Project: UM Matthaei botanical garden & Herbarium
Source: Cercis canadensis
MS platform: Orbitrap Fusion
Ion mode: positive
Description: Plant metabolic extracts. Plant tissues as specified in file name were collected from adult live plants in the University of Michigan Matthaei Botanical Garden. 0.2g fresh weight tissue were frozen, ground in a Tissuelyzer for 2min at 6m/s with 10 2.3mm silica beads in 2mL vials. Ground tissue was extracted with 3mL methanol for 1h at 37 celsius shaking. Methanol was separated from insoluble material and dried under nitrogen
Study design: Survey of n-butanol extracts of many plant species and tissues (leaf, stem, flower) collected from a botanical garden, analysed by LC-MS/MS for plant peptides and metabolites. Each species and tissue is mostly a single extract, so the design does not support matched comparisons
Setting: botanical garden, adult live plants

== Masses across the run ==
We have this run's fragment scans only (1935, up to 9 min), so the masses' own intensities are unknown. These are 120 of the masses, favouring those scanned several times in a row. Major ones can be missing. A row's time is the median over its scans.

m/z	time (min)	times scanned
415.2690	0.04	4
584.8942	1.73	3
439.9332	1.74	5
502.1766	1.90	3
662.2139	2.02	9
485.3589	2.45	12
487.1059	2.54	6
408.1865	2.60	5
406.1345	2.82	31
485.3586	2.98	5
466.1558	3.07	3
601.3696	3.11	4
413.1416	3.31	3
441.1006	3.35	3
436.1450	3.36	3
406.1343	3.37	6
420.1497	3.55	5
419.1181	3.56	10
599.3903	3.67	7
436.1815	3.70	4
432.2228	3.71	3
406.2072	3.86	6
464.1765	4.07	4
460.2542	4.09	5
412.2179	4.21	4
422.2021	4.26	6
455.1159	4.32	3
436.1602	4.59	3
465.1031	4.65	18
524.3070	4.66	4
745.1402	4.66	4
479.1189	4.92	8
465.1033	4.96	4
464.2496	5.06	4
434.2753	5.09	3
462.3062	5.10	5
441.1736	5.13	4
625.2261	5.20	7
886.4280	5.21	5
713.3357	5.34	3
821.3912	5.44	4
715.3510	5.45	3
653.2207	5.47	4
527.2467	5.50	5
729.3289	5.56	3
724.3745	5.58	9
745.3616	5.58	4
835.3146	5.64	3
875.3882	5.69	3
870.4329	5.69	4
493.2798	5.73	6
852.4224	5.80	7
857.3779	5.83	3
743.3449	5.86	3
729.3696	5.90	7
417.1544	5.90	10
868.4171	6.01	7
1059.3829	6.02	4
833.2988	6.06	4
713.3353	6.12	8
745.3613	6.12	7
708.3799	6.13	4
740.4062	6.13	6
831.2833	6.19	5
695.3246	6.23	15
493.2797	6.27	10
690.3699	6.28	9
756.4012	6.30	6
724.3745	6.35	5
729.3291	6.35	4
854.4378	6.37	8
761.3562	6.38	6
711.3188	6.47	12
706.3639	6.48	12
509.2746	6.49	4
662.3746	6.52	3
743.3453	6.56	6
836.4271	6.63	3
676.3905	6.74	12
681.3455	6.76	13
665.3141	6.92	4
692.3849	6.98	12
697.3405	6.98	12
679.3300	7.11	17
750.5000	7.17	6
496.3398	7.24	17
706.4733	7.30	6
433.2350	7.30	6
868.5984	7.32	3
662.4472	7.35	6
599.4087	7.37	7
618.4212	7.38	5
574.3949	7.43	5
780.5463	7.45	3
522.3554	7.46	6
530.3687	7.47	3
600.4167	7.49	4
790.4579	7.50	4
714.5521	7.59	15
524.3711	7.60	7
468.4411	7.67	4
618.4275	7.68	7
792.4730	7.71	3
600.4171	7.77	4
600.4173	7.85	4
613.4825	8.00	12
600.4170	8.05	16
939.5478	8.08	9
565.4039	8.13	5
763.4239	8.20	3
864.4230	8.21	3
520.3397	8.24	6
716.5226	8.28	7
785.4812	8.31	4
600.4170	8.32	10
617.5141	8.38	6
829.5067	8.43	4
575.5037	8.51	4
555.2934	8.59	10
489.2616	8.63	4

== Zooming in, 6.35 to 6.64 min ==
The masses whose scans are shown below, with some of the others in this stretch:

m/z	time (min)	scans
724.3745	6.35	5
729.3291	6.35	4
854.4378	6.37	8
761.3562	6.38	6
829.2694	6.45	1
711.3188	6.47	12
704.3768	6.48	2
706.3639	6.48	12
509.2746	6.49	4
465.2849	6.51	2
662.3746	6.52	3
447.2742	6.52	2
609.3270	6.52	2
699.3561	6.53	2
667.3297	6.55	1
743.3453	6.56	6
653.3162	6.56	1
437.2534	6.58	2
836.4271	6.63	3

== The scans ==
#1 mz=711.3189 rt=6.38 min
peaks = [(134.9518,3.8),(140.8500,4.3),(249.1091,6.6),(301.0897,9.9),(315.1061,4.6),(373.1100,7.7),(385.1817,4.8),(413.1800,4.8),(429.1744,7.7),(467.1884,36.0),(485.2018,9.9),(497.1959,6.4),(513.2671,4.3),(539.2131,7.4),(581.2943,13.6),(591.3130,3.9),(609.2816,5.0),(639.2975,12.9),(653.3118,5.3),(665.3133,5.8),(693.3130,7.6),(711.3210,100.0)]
Tentative composition C33H52NaO15+. Another ion of the same compound would help confirm this.

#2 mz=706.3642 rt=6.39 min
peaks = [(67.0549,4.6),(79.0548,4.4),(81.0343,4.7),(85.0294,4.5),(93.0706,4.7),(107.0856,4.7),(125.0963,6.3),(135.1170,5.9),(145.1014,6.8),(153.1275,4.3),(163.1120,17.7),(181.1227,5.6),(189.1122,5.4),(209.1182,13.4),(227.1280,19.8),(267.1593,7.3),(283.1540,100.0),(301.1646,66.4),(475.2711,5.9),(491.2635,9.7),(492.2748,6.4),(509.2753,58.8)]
Tentative composition C33H56NO15+.

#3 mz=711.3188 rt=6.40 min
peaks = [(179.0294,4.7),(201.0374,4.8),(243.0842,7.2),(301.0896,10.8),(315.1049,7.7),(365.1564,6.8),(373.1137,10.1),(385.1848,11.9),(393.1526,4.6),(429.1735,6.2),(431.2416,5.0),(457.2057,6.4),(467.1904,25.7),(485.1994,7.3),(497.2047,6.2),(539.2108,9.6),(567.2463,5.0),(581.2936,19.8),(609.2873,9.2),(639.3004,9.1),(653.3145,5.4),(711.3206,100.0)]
A weak lead: MGDG 24:5;O5, C33H52O15, [M+Na]+. Another ion of the same compound would help confirm this.
Peaks: 201.0374: C6H10NaO6+ | 243.0842: C9H16NaO6+ | 301.0896: C11H18NaO8+ | 373.1137: C16H21O10+ | 385.1848: C17H30NaO8+ | 393.1526: C18H26NaO8+ | 429.1735: C18H30NaO10+ | 431.2416: C23H36NaO6+ | 457.2057: C20H34NaO10+ | 467.1904: C21H32NaO10+ | 497.2047: C24H33O11+ | 539.2108: C24H36NaO12+ loss of C9H16O3 | 567.2463: C28H39O12+ | 581.2936: C28H46NaO11+ loss of C5H6O4 | 639.3004: C30H48NaO13+ loss of C3H4O2 | 711.3206: precursor

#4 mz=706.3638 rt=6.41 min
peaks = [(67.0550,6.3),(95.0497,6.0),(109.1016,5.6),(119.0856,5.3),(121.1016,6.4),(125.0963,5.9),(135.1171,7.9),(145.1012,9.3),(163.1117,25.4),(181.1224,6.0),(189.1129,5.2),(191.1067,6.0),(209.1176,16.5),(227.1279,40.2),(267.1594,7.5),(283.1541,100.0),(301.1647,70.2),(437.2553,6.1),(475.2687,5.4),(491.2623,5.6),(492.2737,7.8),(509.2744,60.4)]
Appears at about the same time as scan 3, and the two masses fit one molecule, C33H52O15, as [M+Na]+ there and [M+NH4]+ here. A weak lead: MGDG 24:5;O5, C33H52O15, [M+NH4]+.
Peaks: 67.0550: C5H7+ | 95.0497: C6H7O+ | 109.1016: C8H13+ | 119.0856: C9H11+ | 121.1016: C9H13+ | 125.0963: C8H13O+ | 135.1171: C10H15+ | 145.1012: C11H13+ | 163.1117: C11H15O+ | 181.1224: C11H17O2+ | 189.1129: C9H17O4+ | 191.1067: C12H15O2+ | 209.1176: C12H17O3+ | 227.1279: C12H19O4+ | 267.1594: C15H23O4+ | 283.1541: C15H23O5+ | 301.1647: C15H25O6+ | 437.2553: C24H37O7+

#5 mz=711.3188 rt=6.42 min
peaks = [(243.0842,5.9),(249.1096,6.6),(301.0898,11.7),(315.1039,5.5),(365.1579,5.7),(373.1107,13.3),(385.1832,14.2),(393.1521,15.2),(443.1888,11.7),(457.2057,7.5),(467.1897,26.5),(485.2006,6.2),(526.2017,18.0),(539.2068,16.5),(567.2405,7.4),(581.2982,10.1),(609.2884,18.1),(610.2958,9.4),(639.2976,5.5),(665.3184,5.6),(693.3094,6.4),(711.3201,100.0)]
Tentative composition C33H52NaO15+. Another ion of the same compound would help confirm this.

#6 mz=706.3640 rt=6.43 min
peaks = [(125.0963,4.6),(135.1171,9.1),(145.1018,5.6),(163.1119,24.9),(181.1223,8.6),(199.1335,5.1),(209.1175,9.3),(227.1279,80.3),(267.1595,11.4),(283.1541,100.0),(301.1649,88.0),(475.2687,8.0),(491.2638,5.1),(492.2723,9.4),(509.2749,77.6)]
Comes out with scan 3, and the two masses fit one molecule, C33H52O15, as [M+Na]+ there and [M+NH4]+ here. The ion is then C33H56NO15+.
Peaks: 125.0963: C8H13O+ | 135.1171: C10H15+ | 145.1018: C11H13+ | 163.1119: C11H15O+ | 181.1223: C11H17O2+ | 199.1335: C11H19O3+ | 209.1175: C12H17O3+ | 227.1279: C12H19O4+ | 267.1595: C15H23O4+ | 283.1541: C15H23O5+ | 301.1649: C15H25O6+ | 509.2749: C27H41O9+ loss of C6H15NO6

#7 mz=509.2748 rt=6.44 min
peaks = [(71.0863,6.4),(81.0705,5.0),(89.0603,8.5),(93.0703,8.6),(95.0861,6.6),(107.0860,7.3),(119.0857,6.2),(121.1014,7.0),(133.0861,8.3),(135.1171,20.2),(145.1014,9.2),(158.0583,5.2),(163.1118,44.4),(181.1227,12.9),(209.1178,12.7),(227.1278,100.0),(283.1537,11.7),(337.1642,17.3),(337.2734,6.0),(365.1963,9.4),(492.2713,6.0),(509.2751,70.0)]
Tentative composition C27H41O9+.
Peaks: 71.0863: C5H11+ | 81.0705: C6H9+ | 89.0603: C4H9O2+ | 93.0703: C7H9+ | 95.0861: C7H11+ | 107.0860: C8H11+ | 119.0857: C9H11+ | 121.1014: C9H13+ | 133.0861: C6H13O3+ | 135.1171: C10H15+ | 145.1014: C11H13+ | 163.1118: C11H15O+ | 181.1227: C11H17O2+ | 209.1178: C12H17O3+ | 227.1278: C12H19O4+ | 365.1963: C20H29O6+ loss of C7H12O3 | 509.2751: precursor

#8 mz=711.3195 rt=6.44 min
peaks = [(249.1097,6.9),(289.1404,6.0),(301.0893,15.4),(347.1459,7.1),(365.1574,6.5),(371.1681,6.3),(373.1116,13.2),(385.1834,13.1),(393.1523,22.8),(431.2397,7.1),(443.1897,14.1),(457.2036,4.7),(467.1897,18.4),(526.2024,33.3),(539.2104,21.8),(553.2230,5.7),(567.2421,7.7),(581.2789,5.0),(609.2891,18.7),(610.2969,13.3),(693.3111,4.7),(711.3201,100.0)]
Ion C33H52NaO15+, likely [M+Na]+ of C33H52O15; structure open. Another ion of the same compound would help confirm this.
Peaks: 249.1097: C12H18NaO4+ | 365.1574: C17H26NaO7+ | 371.1681: C16H28NaO8+ | 373.1116: C14H22NaO10+ | 393.1523: C18H26NaO8+ | 443.1897: C19H32NaO10+ | 467.1897: C21H32NaO10+ | 526.2024: C23H35NaO12+• | 539.2104: C24H36NaO12+ loss of C9H16O3 | 567.2421: C26H40NaO12+ loss of C7H12O3 | 581.2789: C24H46NaO14+ loss of C9H6O | 609.2891: C29H46NaO12+ loss of C4H6O3 | 610.2969: C29H47NaO12+• | 693.3111: C33H50NaO14+ loss of H2O | 711.3201: precursor

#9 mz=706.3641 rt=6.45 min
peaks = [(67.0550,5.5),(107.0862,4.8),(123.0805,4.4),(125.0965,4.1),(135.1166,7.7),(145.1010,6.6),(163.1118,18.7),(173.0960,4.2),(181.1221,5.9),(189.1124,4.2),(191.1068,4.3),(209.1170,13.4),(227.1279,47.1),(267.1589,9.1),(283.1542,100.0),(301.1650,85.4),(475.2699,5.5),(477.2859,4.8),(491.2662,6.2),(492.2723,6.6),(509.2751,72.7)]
Elutes with scan 3, and together they fit one molecule, C33H52O15, as [M+Na]+ there and [M+NH4]+ here. So this ion is probably C33H56NO15+.
Peaks: 67.0550: C5H7+ | 107.0862: C8H11+ | 123.0805: C8H11O+ | 125.0965: C8H13O+ | 135.1166: C10H15+ | 145.1010: C11H13+ | 163.1118: C11H15O+ | 173.0960: C12H13O+ | 181.1221: C11H17O2+ | 189.1124: C9H17O4+ | 191.1068: C12H15O2+ | 209.1170: C12H17O3+ | 227.1279: C12H19O4+ | 283.1542: C15H23O5+ | 301.1650: C15H25O6+ | 477.2859: C27H41O7+ | 509.2751: C27H41O9+ loss of C6H15NO6

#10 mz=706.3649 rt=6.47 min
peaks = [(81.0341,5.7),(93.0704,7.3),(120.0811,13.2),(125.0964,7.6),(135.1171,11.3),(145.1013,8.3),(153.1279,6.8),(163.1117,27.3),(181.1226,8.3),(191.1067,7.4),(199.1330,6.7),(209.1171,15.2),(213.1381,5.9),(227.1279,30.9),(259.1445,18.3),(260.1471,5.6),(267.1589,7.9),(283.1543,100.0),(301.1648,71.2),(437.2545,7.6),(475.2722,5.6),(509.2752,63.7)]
Comes out with scan 3, and together they fit one molecule, C33H52O15, as [M+Na]+ there and [M+NH4]+ here. A weak lead: MGDG 24:5;O5, C33H52O15, [M+NH4]+.
Peaks: 81.0341: C5H5O+ | 93.0704: C7H9+ | 125.0964: C8H13O+ | 135.1171: C10H15+ | 145.1013: C11H13+ | 153.1279: C10H17O+ | 163.1117: C11H15O+ | 181.1226: C11H17O2+ | 191.1067: C12H15O2+ | 199.1330: C11H19O3+ | 209.1171: C12H17O3+ | 227.1279: C12H19O4+ | 283.1543: C15H23O5+ | 301.1648: C15H25O6+ | 437.2545: C24H37O7+ | 509.2752: C27H41O9+ loss of C6H15NO6

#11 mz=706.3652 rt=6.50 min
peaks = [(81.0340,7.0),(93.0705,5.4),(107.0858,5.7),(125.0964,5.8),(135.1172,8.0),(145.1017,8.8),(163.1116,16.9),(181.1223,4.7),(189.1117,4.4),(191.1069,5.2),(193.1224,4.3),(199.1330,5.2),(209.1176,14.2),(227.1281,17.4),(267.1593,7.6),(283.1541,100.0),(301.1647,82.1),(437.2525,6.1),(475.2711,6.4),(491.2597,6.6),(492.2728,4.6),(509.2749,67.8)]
Appears at about the same time as scan 3, and together they fit one molecule, C33H52O15, as [M+Na]+ there and [M+NH4]+ here. So this ion is probably C33H56NO15+.
Peaks: 81.0340: C5H5O+ | 93.0705: C7H9+ | 107.0858: C8H11+ | 125.0964: C8H13O+ | 135.1172: C10H15+ | 145.1017: C11H13+ | 163.1116: C11H15O+ | 181.1223: C11H17O2+ | 191.1069: C12H15O2+ | 193.1224: C12H17O2+ | 199.1330: C11H19O3+ | 209.1176: C12H17O3+ | 227.1281: C12H19O4+ | 267.1593: C15H23O4+ | 283.1541: C15H23O5+ | 301.1647: C15H25O6+ | 509.2749: C27H41O9+ loss of C6H15NO6

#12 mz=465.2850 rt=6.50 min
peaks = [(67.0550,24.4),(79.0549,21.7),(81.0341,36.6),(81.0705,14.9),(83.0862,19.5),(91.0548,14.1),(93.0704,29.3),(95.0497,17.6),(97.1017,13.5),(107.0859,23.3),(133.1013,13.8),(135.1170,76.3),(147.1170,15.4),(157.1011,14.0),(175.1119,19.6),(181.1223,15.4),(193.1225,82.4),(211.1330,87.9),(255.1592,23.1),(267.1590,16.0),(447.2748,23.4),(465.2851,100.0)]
Tentative composition C26H41O7+.
Peaks: 67.0550: C5H7+ | 79.0549: C6H7+ | 81.0341: C5H5O+ | 81.0705: C6H9+ | 83.0862: C6H11+ | 91.0548: C7H7+ | 93.0704: C7H9+ | 95.0497: C6H7O+ | 97.1017: C7H13+ | 107.0859: C8H11+ | 133.1013: C10H13+ | 135.1170: C10H15+ | 147.1170: C11H15+ | 157.1011: C12H13+ | 175.1119: C12H15O+ | 181.1223: C11H17O2+ | 193.1225: C12H17O2+ | 211.1330: C12H19O3+ | 255.1592: C14H23O4+ | 447.2748: C26H39O6+ loss of H2O | 465.2851: precursor

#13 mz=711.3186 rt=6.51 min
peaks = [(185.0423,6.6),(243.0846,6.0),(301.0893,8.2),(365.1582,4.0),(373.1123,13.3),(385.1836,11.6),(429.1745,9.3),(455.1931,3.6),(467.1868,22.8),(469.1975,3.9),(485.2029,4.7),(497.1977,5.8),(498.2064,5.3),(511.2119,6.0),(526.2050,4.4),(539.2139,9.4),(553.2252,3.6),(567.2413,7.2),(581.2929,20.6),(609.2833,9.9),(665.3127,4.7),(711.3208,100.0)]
Tentative composition C33H52NaO15+. Another ion of the same compound would help confirm this.

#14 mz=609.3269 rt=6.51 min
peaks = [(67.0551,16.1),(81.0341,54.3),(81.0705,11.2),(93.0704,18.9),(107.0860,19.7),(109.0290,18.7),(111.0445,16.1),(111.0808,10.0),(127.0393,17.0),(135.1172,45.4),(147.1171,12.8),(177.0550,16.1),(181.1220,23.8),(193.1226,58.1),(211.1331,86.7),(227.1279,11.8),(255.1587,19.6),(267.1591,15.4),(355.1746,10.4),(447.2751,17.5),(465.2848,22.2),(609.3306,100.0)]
Composition C32H49O11+; not identified further.
Peaks: 67.0551: C5H7+ | 81.0341: C5H5O+ | 81.0705: C6H9+ | 93.0704: C7H9+ | 107.0860: C8H11+ | 109.0290: C6H5O2+ | 111.0445: C6H7O2+ | 111.0808: C7H11O+ | 127.0393: C6H7O3+ | 135.1172: C10H15+ | 147.1171: C11H15+ | 177.0550: C10H9O3+ | 181.1220: C11H17O2+ | 193.1226: C12H17O2+ | 211.1331: C12H19O3+ | 227.1279: C12H19O4+ | 267.1591: C15H23O4+ | 447.2751: C26H39O6+ loss of C6H10O5 | 609.3306: precursor

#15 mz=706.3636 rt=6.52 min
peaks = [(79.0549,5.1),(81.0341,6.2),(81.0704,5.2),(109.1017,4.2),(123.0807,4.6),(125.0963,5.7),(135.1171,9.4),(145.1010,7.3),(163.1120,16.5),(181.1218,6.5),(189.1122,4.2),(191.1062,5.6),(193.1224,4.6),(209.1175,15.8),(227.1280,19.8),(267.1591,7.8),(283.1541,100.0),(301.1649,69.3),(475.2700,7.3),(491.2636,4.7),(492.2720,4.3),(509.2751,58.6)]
Appears at about the same time as scan 3, and together they fit one molecule, C33H52O15, as [M+Na]+ there and [M+NH4]+ here. So this ion is probably C33H56NO15+.
Peaks: 79.0549: C6H7+ | 81.0341: C5H5O+ | 81.0704: C6H9+ | 109.1017: C8H13+ | 123.0807: C8H11O+ | 125.0963: C8H13O+ | 135.1171: C10H15+ | 145.1010: C11H13+ | 163.1120: C11H15O+ | 189.1122: C9H17O4+ | 193.1224: C12H17O2+ | 209.1175: C12H17O3+ | 227.1280: C12H19O4+ | 283.1541: C15H23O5+ | 301.1649: C15H25O6+ | 509.2751: C27H41O9+ loss of C6H15NO6

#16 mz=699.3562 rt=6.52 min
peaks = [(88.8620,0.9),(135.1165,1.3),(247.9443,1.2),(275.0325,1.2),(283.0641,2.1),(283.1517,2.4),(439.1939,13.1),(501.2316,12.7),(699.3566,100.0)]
Unknown.

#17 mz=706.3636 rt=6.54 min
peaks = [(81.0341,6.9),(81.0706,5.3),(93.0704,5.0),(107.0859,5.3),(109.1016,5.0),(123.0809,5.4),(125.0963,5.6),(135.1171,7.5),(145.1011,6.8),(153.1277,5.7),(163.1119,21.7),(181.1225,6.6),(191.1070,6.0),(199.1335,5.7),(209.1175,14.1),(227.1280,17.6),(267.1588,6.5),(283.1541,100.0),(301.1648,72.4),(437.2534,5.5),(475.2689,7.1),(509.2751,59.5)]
Comes out with scan 3, and the two masses fit one molecule, C33H52O15, as [M+Na]+ there and [M+NH4]+ here. A weak lead: MGDG 24:5;O5, C33H52O15, [M+NH4]+.
Peaks: 81.0341: C5H5O+ | 81.0706: C6H9+ | 93.0704: C7H9+ | 107.0859: C8H11+ | 109.1016: C8H13+ | 123.0809: C8H11O+ | 125.0963: C8H13O+ | 135.1171: C10H15+ | 145.1011: C11H13+ | 153.1277: C10H17O+ | 163.1119: C11H15O+ | 181.1225: C11H17O2+ | 191.1070: C12H15O2+ | 199.1335: C11H19O3+ | 209.1175: C12H17O3+ | 227.1280: C12H19O4+ | 283.1541: C15H23O5+ | 301.1648: C15H25O6+ | 509.2751: C27H41O9+ loss of C6H15NO6

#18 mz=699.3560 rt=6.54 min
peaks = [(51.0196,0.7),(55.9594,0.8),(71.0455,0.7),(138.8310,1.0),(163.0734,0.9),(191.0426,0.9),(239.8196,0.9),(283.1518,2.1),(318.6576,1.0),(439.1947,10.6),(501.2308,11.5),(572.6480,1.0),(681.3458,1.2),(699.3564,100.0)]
Unassigned.

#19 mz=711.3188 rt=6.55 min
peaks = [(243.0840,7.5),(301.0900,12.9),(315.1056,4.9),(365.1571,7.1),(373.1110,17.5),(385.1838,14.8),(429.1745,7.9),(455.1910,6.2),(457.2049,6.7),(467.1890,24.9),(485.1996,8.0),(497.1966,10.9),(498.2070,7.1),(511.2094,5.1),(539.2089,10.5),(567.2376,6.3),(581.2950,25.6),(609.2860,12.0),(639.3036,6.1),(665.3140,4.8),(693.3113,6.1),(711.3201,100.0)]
Ion C33H52NaO15+, likely [M+Na]+ of C33H52O15; structure open. Another ion of the same compound would help confirm this.
Peaks: 243.0840: C9H16NaO6+ | 301.0900: C11H18NaO8+ | 315.1056: C12H20NaO8+ | 373.1110: C14H22NaO10+ | 385.1838: C17H30NaO8+ | 429.1745: C18H30NaO10+ | 455.1910: C20H32NaO10+ | 457.2049: C20H34NaO10+ | 485.1996: C21H34NaO11+ | 581.2950: C28H46NaO11+ loss of C5H6O4 | 639.3036: C32H47O13+ | 693.3113: C33H50NaO14+ loss of H2O | 711.3201: precursor

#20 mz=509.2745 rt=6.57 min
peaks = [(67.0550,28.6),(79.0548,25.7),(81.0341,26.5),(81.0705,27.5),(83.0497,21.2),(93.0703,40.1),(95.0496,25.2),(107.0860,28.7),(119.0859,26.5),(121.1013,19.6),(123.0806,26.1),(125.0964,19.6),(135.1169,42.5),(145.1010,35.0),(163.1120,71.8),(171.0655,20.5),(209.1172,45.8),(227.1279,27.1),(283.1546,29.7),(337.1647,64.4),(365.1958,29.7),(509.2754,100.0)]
Tentative composition C27H41O9+.
Peaks: 67.0550: C5H7+ | 79.0548: C6H7+ | 81.0341: C5H5O+ | 81.0705: C6H9+ | 83.0497: C5H7O+ | 93.0703: C7H9+ | 95.0496: C6H7O+ | 107.0860: C8H11+ | 119.0859: C9H11+ | 121.1013: C9H13+ | 123.0806: C8H11O+ | 125.0964: C8H13O+ | 135.1169: C10H15+ | 145.1010: C11H13+ | 163.1120: C11H15O+ | 171.0655: C8H11O4+ | 209.1172: C12H17O3+ | 227.1279: C12H19O4+ | 283.1546: C15H23O5+ | 509.2754: precursor

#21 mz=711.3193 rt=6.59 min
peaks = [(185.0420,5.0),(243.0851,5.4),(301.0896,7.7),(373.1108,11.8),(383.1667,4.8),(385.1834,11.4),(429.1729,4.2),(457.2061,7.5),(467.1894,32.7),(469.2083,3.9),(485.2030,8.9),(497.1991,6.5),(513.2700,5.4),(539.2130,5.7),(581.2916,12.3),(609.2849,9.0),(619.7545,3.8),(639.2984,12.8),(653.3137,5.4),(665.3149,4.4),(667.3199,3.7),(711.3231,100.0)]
A weak lead: MGDG 24:5;O5, C33H52O15, [M+Na]+. Another ion of the same compound would help confirm this.
Peaks: 185.0420: C6H10NaO5+ | 243.0851: C9H16NaO6+ | 301.0896: C11H18NaO8+ | 373.1108: C14H22NaO10+ | 383.1667: C26H23O3+ | 457.2061: C20H34NaO10+ | 467.1894: C21H32NaO10+ | 469.2083: C23H33O10+ | 485.2030: C23H33O11+ | 665.3149: C32H50NaO13+ loss of CH2O2 | 711.3231: precursor

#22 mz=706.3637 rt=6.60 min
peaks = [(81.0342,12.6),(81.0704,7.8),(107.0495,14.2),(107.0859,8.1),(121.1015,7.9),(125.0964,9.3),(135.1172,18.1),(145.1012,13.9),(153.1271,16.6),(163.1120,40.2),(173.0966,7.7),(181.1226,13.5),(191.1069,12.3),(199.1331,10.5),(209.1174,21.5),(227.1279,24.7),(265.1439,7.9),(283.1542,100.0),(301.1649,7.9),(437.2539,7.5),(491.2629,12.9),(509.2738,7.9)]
This mass peaks at the same time as that of scan 3, and the two masses fit one molecule, C33H52O15, as [M+Na]+ there and [M+NH4]+ here. A weak lead: MGDG 24:5;O5, C33H52O15, [M+NH4]+.
Peaks: 81.0342: C5H5O+ | 81.0704: C6H9+ | 107.0495: C7H7O+ | 107.0859: C8H11+ | 121.1015: C9H13+ | 125.0964: C8H13O+ | 135.1172: C10H15+ | 145.1012: C11H13+ | 153.1271: C10H17O+ | 163.1120: C11H15O+ | 173.0966: C12H13O+ | 181.1226: C11H17O2+ | 191.1069: C12H15O2+ | 199.1331: C11H19O3+ | 209.1174: C12H17O3+ | 227.1279: C12H19O4+ | 265.1439: C15H21O4+ | 283.1542: C15H23O5+ | 301.1649: C15H25O6+ | 437.2539: C24H37O7+

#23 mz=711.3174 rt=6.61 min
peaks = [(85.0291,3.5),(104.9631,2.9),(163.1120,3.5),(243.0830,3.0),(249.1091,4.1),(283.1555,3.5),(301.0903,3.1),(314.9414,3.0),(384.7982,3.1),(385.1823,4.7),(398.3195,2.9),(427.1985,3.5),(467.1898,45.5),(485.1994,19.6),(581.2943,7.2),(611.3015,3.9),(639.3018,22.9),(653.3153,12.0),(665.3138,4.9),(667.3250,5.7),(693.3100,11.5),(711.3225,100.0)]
Ion C33H52NaO15+, likely [M+Na]+ of C33H52O15; structure open. Another ion of the same compound would help confirm this.
Peaks: 85.0291: C4H5O2+ | 163.1120: C11H15O+ | 283.1555: C15H23O5+ | 301.0903: C11H18NaO8+ | 385.1823: C26H25O3+ | 427.1985: C21H31O9+ | 467.1898: C21H32NaO10+ | 581.2943: C28H46NaO11+ loss of C5H6O4 | 653.3153: C31H50NaO13+ loss of C2H2O2 | 693.3100: C33H50NaO14+ loss of H2O | 711.3225: precursor

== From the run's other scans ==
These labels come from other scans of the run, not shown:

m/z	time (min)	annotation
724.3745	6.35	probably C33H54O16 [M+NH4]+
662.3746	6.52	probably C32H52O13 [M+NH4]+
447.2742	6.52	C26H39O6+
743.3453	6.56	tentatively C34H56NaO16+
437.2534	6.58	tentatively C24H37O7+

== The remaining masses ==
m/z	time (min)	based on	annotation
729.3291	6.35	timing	probably [M+Na]+ of the molecule that gives 724.3745 (C33H54O16)
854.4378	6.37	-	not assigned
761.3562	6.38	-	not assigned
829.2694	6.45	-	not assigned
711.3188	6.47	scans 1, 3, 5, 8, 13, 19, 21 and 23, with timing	probably [M+Na]+ of the molecule that gives 706.3639 (tentatively MGDG 24:5;O5)
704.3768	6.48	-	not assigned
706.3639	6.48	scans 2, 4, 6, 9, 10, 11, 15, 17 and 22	tentatively MGDG 24:5;O5, C33H52O15 [M+NH4]+
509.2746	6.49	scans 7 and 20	tentatively C27H41O9+
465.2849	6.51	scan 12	tentatively C26H41O7+
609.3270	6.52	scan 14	C32H49O11+
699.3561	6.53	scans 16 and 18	not assigned
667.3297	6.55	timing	probably [M+Na]+ of the molecule that gives 662.3746 (C32H52O13)
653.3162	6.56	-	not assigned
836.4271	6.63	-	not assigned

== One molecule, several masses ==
- At 6.35 min, 2 masses probably come from one molecule, C33H54O16: 724.3745 [M+NH4]+ and 729.3291 [M+Na]+.
- At 6.48 min, 2 masses probably come from one molecule, tentatively MGDG 24:5;O5 (C33H52O15): 706.3639 [M+NH4]+ and 711.3188 [M+Na]+.
- At 6.52 min, 2 masses probably come from one molecule, C32H52O13: 662.3746 [M+NH4]+ and 667.3297 [M+Na]+.